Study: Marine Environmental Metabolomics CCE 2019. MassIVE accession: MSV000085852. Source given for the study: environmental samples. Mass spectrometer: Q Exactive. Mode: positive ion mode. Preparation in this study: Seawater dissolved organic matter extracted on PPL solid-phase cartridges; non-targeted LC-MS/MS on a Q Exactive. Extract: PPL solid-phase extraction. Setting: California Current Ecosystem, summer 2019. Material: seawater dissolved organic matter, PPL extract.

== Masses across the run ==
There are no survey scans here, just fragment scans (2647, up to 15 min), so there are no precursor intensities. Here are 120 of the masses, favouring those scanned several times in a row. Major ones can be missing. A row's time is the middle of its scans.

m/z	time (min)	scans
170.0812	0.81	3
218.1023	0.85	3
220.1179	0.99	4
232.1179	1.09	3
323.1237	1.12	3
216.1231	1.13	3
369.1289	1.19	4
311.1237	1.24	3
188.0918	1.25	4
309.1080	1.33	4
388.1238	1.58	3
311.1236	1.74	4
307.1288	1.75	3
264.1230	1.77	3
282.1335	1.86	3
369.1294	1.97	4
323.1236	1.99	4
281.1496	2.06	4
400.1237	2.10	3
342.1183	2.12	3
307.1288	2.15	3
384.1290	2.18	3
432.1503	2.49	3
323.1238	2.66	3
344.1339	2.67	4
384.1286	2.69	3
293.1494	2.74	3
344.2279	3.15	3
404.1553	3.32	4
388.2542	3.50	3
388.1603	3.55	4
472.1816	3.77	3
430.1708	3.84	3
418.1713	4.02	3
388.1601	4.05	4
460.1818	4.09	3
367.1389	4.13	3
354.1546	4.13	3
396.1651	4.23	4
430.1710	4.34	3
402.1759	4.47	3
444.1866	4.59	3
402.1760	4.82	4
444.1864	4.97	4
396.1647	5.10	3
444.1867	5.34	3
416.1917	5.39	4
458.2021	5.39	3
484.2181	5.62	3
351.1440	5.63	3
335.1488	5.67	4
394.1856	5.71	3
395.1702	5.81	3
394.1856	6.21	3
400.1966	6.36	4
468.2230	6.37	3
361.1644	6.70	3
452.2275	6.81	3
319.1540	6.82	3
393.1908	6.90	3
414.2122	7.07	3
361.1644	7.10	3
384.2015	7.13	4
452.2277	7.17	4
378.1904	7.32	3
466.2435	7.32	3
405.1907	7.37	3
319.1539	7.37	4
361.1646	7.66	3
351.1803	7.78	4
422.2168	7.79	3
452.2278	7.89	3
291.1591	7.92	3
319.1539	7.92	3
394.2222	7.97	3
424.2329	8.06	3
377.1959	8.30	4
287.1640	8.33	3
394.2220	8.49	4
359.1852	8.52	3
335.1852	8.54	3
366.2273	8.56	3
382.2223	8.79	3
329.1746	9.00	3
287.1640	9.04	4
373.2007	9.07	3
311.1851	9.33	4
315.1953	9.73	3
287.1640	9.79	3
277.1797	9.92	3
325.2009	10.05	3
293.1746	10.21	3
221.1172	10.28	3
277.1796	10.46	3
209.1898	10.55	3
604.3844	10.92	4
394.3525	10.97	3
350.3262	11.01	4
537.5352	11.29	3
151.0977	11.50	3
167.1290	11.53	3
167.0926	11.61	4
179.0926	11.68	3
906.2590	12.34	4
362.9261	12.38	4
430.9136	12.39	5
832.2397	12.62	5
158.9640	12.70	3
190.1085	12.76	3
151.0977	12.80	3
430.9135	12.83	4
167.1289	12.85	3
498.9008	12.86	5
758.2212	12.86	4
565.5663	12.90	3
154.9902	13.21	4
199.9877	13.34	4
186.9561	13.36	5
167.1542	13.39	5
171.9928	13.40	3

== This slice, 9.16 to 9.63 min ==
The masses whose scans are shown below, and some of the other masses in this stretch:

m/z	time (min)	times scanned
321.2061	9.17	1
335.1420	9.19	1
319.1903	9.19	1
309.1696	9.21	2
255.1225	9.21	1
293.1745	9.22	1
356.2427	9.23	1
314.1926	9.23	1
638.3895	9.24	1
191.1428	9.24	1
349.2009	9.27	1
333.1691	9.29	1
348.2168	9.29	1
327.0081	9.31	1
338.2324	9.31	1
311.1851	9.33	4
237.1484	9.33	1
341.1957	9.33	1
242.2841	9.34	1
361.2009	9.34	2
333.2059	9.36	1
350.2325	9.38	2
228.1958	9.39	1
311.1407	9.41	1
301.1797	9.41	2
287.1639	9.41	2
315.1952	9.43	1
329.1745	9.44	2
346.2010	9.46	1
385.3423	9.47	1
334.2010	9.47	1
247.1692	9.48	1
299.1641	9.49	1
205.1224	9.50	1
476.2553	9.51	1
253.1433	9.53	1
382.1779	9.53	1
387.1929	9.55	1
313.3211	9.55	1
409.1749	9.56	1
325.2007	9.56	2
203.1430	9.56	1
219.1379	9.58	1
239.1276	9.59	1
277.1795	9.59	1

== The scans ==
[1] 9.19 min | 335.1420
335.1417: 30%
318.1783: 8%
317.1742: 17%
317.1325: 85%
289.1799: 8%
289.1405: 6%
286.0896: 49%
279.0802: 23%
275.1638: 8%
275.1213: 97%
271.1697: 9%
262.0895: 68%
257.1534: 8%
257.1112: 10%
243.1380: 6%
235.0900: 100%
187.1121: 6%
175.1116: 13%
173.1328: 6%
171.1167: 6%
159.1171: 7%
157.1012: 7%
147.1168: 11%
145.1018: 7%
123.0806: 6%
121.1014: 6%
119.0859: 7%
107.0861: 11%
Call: Tentative formulas, best first: C17H23N2O3S+ 0.90. Top candidate: [M+H]+ of C17H22N2O3S. If C17H23N2O3S+: fragments: 317.1325 C17H21N2O2S+, 286.0896 C16H16NO2S+, 279.0802 C13H15N2O3S+, 275.1213 C15H19N2OS+, 262.0895 C14H16NO2S+, 257.1534 C17H21O2+, 257.1112 C15H17N2S+, 243.1380 C16H19O2+, 235.0900 C12H15N2OS+, 187.1121 C13H15O+, 175.1116 C12H15O+, 173.1328 C13H17+, 171.1167 C13H15+, 159.1171 C12H15+, 147.1168 C11H15+, 123.0806 C8H11O+, 121.1014 C9H13+, 119.0859 C9H11+, 107.0861 C8H11+. Neutral losses: H2O to 317.1325, C4H8 to 279.0802, C2H4O2 to 275.1213.

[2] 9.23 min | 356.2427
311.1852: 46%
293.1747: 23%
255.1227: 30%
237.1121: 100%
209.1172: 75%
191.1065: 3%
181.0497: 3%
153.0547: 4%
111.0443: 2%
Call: C19H34NO5+; most likely C19H30O5 as [M+NH4]+. No structure assigned. (p = 0.87).
Peak assignments:
  311.1852: C17H27O5+ (loss of C2H7N)
  293.1747: C17H25O4+
  255.1227: C13H19O5+
  209.1172: C12H17O3+
  153.0547: C8H9O3+

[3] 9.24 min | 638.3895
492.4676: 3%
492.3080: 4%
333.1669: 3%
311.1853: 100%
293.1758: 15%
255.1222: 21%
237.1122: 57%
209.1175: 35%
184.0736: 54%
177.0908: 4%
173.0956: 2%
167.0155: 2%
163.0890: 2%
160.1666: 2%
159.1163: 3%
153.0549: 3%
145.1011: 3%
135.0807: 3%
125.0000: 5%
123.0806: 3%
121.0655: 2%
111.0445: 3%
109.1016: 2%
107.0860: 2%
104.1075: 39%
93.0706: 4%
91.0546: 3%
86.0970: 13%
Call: Low-mass fragments fit 104.1075 C5H14NO+, 86.0970 C5H12N+. Commonly read as 104.1075 (choline), though other structures fit.

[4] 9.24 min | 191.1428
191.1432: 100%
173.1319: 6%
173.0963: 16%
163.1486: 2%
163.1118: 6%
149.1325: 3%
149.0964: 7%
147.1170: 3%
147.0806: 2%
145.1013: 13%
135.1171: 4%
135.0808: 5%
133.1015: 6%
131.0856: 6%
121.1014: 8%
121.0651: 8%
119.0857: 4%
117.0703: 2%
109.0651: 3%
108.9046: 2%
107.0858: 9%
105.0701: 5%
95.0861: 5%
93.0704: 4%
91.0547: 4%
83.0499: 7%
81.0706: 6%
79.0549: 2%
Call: Composition C13H19O+; not identified further. (p = 1.00).
Peak assignments:
  191.1432: C13H19O+ precursor
  163.1486: C12H19+ (loss of CO)
  163.1118: C11H15O+ (loss of C2H4)
  149.1325: C11H17+ (loss of C2H2O)
  149.0964: C10H13O+ (loss of C3H6)
  147.1170: C11H15+ (loss of C2H4O)
  147.0806: C10H11O+ (loss of C3H8)
  135.1171: C10H15+ (loss of C3H4O)
  135.0808: C9H11O+ (loss of C4H8)
  133.1015: C10H13+ (loss of C3H6O)
  131.0856: C10H11+ (loss of C3H8O)
  121.1014: C9H13+ (loss of C4H6O)
  121.0651: C8H9O+ (loss of C5H10)
  119.0857: C9H11+ (loss of C4H8O)
  117.0703: C9H9+ (loss of C4H10O)
  109.0651: C7H9O+ (loss of C6H10)
  107.0858: C8H11+ (loss of C5H8O)
  105.0701: C8H9+ (loss of C5H10O)
  95.0861: C7H11+ (loss of C6H8O)
  93.0704: C7H9+ (loss of C6H10O)
  91.0547: C7H7+
  83.0499: C5H7O+
  81.0706: C6H9+
  79.0549: C6H7+

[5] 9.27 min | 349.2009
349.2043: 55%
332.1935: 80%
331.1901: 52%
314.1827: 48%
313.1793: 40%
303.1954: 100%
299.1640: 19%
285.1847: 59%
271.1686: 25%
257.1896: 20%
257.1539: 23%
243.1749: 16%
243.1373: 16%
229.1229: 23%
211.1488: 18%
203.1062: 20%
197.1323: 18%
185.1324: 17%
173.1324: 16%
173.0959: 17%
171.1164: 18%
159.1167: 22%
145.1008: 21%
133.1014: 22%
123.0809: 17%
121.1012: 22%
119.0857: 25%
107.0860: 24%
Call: Neutral losses: CH2O2 to 303.1954, CH2O2 + H2O to 285.1847. Low-mass fragments fit 173.1324 C13H17+, 133.1014 C10H13+, 123.0809 C8H11O+, 121.1012 C9H13+, 119.0857 C9H11+, 107.0860 C8H11+.

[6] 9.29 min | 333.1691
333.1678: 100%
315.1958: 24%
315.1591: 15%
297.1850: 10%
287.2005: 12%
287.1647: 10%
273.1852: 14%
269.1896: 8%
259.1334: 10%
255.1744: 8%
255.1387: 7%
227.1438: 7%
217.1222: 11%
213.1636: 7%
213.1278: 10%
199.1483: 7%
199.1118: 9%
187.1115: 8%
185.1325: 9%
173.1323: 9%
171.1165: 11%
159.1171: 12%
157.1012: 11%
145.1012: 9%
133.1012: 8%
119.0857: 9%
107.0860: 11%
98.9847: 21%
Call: Neutral losses: H2O to 315.1591, CH2O2 to 287.1647, C6H10O4 to 187.1115, C6H10O5 to 171.1165. Low-mass fragments fit 159.1171 C12H15+, 133.1012 C10H13+, 119.0857 C9H11+, 107.0860 C8H11+.

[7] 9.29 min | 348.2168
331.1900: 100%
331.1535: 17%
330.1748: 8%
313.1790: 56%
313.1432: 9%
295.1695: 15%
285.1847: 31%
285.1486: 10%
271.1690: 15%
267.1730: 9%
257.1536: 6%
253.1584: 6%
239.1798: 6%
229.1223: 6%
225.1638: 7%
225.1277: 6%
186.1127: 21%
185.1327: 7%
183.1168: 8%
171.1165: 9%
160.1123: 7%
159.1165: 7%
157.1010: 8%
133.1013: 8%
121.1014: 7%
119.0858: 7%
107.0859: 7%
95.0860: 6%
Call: Composition C20H30NO4+; not identified further.

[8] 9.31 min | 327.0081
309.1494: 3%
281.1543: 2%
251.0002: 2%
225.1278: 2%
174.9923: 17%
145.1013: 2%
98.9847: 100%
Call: Composition C9H19Cl3O4P+; not identified further.

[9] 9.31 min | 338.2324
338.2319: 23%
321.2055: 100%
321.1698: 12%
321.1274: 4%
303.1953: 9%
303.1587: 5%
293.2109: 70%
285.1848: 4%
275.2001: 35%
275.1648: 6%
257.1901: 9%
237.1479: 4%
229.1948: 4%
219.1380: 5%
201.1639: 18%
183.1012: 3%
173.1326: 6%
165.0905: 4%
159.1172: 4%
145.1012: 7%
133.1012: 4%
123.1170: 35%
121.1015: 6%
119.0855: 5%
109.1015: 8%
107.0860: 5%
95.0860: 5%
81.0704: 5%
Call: C19H32NO4+; most likely C19H28O4 as [M+NH4]+. No structure assigned.

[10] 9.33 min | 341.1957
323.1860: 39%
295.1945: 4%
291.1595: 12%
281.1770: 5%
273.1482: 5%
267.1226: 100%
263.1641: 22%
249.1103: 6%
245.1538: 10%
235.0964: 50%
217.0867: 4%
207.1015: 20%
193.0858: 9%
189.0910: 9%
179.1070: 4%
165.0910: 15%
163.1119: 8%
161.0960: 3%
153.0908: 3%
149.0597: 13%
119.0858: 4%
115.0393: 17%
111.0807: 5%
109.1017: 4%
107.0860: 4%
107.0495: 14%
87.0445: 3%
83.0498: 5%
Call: Composition C18H29O6+; not identified further. (p = 0.99).
Peak assignments:
  323.1860: C18H27O5+ (loss of H2O)
  291.1595: C17H23O4+
  267.1226: C14H19O5+ (loss of C4H10O)
  263.1641: C16H23O3+ (loss of C2H6O3)
  245.1538: C16H21O2+
  207.1015: C12H15O3+
  193.0858: C11H13O3+
  179.1070: C11H15O2+
  165.0910: C10H13O2+
  163.1119: C11H15O+
  149.0597: C9H9O2+
  115.0393: C5H7O3+
  111.0807: C7H11O+
  107.0495: C7H7O+
  83.0498: C5H7O+

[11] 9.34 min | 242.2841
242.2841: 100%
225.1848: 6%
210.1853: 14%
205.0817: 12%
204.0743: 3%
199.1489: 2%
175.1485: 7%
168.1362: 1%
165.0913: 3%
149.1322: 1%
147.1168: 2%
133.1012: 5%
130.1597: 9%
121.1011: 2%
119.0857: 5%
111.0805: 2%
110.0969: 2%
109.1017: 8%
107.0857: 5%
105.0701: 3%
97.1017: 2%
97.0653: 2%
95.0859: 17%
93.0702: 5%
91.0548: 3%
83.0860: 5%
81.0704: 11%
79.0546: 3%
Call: Best ion formula, uncertain: C16H36N+.

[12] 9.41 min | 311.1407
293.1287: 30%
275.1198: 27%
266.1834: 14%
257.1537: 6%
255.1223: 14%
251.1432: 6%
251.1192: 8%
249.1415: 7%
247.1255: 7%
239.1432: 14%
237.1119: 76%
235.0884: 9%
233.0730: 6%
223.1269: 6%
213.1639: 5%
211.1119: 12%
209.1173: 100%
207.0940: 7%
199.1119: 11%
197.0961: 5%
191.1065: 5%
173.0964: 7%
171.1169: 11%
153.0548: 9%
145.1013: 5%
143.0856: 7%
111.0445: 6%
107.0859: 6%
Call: Neutral losses: 2 H2O to 275.1198. Low-mass fragments fit 171.1169 C13H15+, 153.0548 C8H9O3+, 143.0856 C11H11+, 111.0445 C6H7O2+, 107.0859 C8H11+.

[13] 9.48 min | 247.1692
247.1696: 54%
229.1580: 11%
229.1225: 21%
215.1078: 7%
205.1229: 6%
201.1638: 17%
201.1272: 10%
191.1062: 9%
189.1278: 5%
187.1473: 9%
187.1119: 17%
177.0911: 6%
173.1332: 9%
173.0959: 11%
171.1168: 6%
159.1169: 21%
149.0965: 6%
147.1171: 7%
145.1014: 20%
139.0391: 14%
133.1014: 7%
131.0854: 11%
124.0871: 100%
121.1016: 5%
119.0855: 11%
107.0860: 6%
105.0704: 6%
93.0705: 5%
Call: Composition C16H23O2+; not identified further.

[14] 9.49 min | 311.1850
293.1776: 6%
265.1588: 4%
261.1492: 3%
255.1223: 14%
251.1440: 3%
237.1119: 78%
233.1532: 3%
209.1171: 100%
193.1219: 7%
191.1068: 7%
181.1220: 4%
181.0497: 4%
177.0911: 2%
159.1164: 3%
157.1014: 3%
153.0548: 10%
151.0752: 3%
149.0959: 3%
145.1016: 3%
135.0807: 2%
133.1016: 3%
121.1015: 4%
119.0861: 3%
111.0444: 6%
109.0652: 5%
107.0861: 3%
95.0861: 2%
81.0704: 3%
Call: C17H27O5+; most likely C17H26O5 as [M+H]+. No structure assigned. (p = 0.81).
Peak assignments:
  237.1119: C13H17O4+ (loss of C4H10O)
  209.1171: C12H17O3+
  193.1219: C12H17O2+
  191.1068: C12H15O2+
  181.0497: C9H9O4+
  153.0548: C8H9O3+
  111.0444: C6H7O2+
  109.0652: C7H9O+

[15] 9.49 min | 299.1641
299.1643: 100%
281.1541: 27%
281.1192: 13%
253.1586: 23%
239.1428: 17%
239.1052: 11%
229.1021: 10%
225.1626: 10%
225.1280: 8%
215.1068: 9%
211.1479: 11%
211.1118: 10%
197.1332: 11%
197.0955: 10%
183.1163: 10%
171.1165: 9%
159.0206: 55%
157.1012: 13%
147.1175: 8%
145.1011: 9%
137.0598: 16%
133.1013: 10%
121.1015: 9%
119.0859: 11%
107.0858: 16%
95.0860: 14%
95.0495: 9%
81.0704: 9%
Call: Composition C19H23O3+; not identified further. (p = 1.00).
Peak assignments:
  299.1643: C19H23O3+ precursor
  281.1541: C19H21O2+ (loss of H2O)
  253.1586: C18H21O+ (loss of CH2O2)
  239.1428: C17H19O+ (loss of C2H4O2)
  229.1021: C18H13+
  225.1280: C16H17O+ (loss of C3H6O2)
  215.1068: C14H15O2+ (loss of C5H8O)
  211.1479: C16H19+ (loss of C3H4O3)
  211.1118: C15H15O+ (loss of C4H8O2)
  197.1332: C15H17+
  171.1165: C13H15+
  147.1175: C11H15+
  137.0598: C8H9O2+
  133.1013: C10H13+
  121.1015: C9H13+
  119.0859: C9H11+
  107.0858: C8H11+
  95.0860: C7H11+
  95.0495: C6H7O+
  81.0704: C6H9+

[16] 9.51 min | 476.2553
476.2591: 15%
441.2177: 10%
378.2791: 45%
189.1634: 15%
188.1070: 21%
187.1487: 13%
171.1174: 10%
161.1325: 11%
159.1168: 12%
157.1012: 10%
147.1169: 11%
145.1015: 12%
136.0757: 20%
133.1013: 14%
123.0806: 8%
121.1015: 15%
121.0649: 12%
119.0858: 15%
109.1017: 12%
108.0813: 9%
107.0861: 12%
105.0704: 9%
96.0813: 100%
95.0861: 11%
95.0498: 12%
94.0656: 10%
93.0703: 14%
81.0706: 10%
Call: Tentative formulas, best first: C26H39NO5P+ 0.15. Neutral losses: H3PO4 to 378.2791. Low-mass fragments fit 171.1174 C13H15+, 161.1325 C12H17+, 159.1168 C12H15+, 147.1169 C11H15+, 136.0757 C8H10NO+, 133.1013 C10H13+, 123.0806 C8H11O+, 121.1015 C9H13+, 121.0649 C8H9O+, 119.0858 C9H11+, 109.1017 C8H13+, 108.0813 C7H10N+, 107.0861 C8H11+, 105.0704 C8H9+, 96.0813 C6H10N+, 95.0861 C7H11+, 95.0498 C6H7O+, 94.0656 C6H8N+, 93.0703 C7H9+, 81.0706 C6H9+. Commonly read as 136.0757 (tyrosine immonium), though other structures fit.

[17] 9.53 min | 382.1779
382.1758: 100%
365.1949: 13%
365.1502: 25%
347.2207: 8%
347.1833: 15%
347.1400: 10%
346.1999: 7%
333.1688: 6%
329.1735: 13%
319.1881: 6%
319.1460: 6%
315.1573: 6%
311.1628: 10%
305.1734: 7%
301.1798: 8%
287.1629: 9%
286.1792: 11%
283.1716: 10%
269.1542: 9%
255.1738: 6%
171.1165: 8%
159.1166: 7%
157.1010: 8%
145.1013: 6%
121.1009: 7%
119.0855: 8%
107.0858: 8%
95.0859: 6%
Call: Best ion formula, uncertain: C21H24N3O4+. (p = 0.61).
Peak assignments:
  382.1758: C21H24N3O4+ precursor
  365.1502: C21H21N2O4+ (loss of NH3)
  347.1400: C21H19N2O3+ (loss of H2O + NH3)
  329.1735: C18H23N3O3+•
  319.1460: C20H19N2O2+ (loss of CH5NO2)
  311.1628: C18H21N3O2+•
  287.1629: C16H21N3O2+•
  269.1542: C18H21O2+
  255.1738: C16H21N3+•
  171.1165: C13H15+
  159.1166: C12H15+
  121.1009: C9H13+
  119.0855: C9H11+
  107.0858: C8H11+
  95.0859: C7H11+

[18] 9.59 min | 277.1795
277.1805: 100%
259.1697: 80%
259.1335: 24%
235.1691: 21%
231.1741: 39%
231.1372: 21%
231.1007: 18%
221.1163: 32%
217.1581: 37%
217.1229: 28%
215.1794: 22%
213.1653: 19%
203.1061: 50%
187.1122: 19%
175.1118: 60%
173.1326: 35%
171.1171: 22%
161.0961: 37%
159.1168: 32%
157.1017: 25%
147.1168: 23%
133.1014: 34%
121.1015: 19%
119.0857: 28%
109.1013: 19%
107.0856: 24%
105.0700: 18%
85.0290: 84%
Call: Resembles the [M+H]+ spectrum of parthenolide (C=C1C(=O)OC2C1CCC(C)=CCCC1(C)OC21, m/z 249.1485); the precursor differs by +C2H4. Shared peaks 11, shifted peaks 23. Formula C17H24O3, [M+H]+. The link is tentative.
Peak assignments:
  277.1805: C17H25O3+ precursor
  259.1697: C17H23O2+ (loss of H2O)
  231.1741: C16H23O+ (loss of CH2O2)
  217.1229: C14H17O2+ (loss of C3H8O)
  215.1794: C16H23+ (loss of CH2O3)
  213.1653: C16H21+ (loss of CH2O2 + H2O)
  175.1118: C12H15O+
  173.1326: C13H17+
  171.1171: C13H15+
  161.0961: C11H13O+
  159.1168: C12H15+
  147.1168: C11H15+
  133.1014: C10H13+
  121.1015: C9H13+
  119.0857: C9H11+
  109.1013: C8H13+
  107.0856: C8H11+
  105.0700: C8H9+

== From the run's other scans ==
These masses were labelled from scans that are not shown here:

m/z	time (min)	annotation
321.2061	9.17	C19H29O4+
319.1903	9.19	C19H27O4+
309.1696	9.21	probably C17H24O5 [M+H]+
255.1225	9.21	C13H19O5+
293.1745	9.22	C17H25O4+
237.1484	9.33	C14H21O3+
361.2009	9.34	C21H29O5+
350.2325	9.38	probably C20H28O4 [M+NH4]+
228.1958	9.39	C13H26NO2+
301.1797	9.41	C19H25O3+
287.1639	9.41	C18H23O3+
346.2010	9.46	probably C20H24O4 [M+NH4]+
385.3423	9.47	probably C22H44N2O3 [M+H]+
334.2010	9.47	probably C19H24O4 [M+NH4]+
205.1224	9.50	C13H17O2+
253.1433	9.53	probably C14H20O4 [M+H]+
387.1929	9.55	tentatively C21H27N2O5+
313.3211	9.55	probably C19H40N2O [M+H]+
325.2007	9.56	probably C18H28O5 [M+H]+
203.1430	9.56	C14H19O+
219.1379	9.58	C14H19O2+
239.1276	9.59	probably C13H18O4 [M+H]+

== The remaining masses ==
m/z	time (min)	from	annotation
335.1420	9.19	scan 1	unknown
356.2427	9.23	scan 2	probably C19H30O5 [M+NH4]+
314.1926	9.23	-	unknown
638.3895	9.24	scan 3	unknown
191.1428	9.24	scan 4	C13H19O+
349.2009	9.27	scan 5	unknown
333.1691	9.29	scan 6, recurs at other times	unknown (perhaps background, or a peak's tail)
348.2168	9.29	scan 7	probably C20H30NO4+
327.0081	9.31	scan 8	probably C9H19Cl3O4P+
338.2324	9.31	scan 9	probably C19H28O4 [M+NH4]+
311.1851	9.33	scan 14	probably C17H26O5 [M+H]+
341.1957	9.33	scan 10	C18H29O6+
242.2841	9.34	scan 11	tentatively C16H36N+
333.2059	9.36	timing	probably [M+H]+ of the molecule that gives 350.2325 (C20H28O4)
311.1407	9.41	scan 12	unknown
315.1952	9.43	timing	probably [M+H-H2O]+ of the molecule that gives 350.2325 (C20H28O4)
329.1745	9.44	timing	probably [M+H]+ of the molecule that gives 346.2010 (C20H24O4)
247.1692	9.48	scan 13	probably C16H23O2+
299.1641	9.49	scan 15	C19H23O3+
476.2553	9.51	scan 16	unknown
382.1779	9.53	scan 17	tentatively C21H24N3O4+
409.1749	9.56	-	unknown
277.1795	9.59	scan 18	probably C17H24O3 [M+H]+

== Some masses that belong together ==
- At 9.38 min, 3 masses probably come from one molecule, C20H28O4: 350.2325 [M+NH4]+, 333.2059 [M+H]+ and 315.1952 [M+H-H2O]+.
- At 9.46 min, 2 masses probably come from one molecule, C20H24O4: 346.2010 [M+NH4]+ and 329.1745 [M+H]+.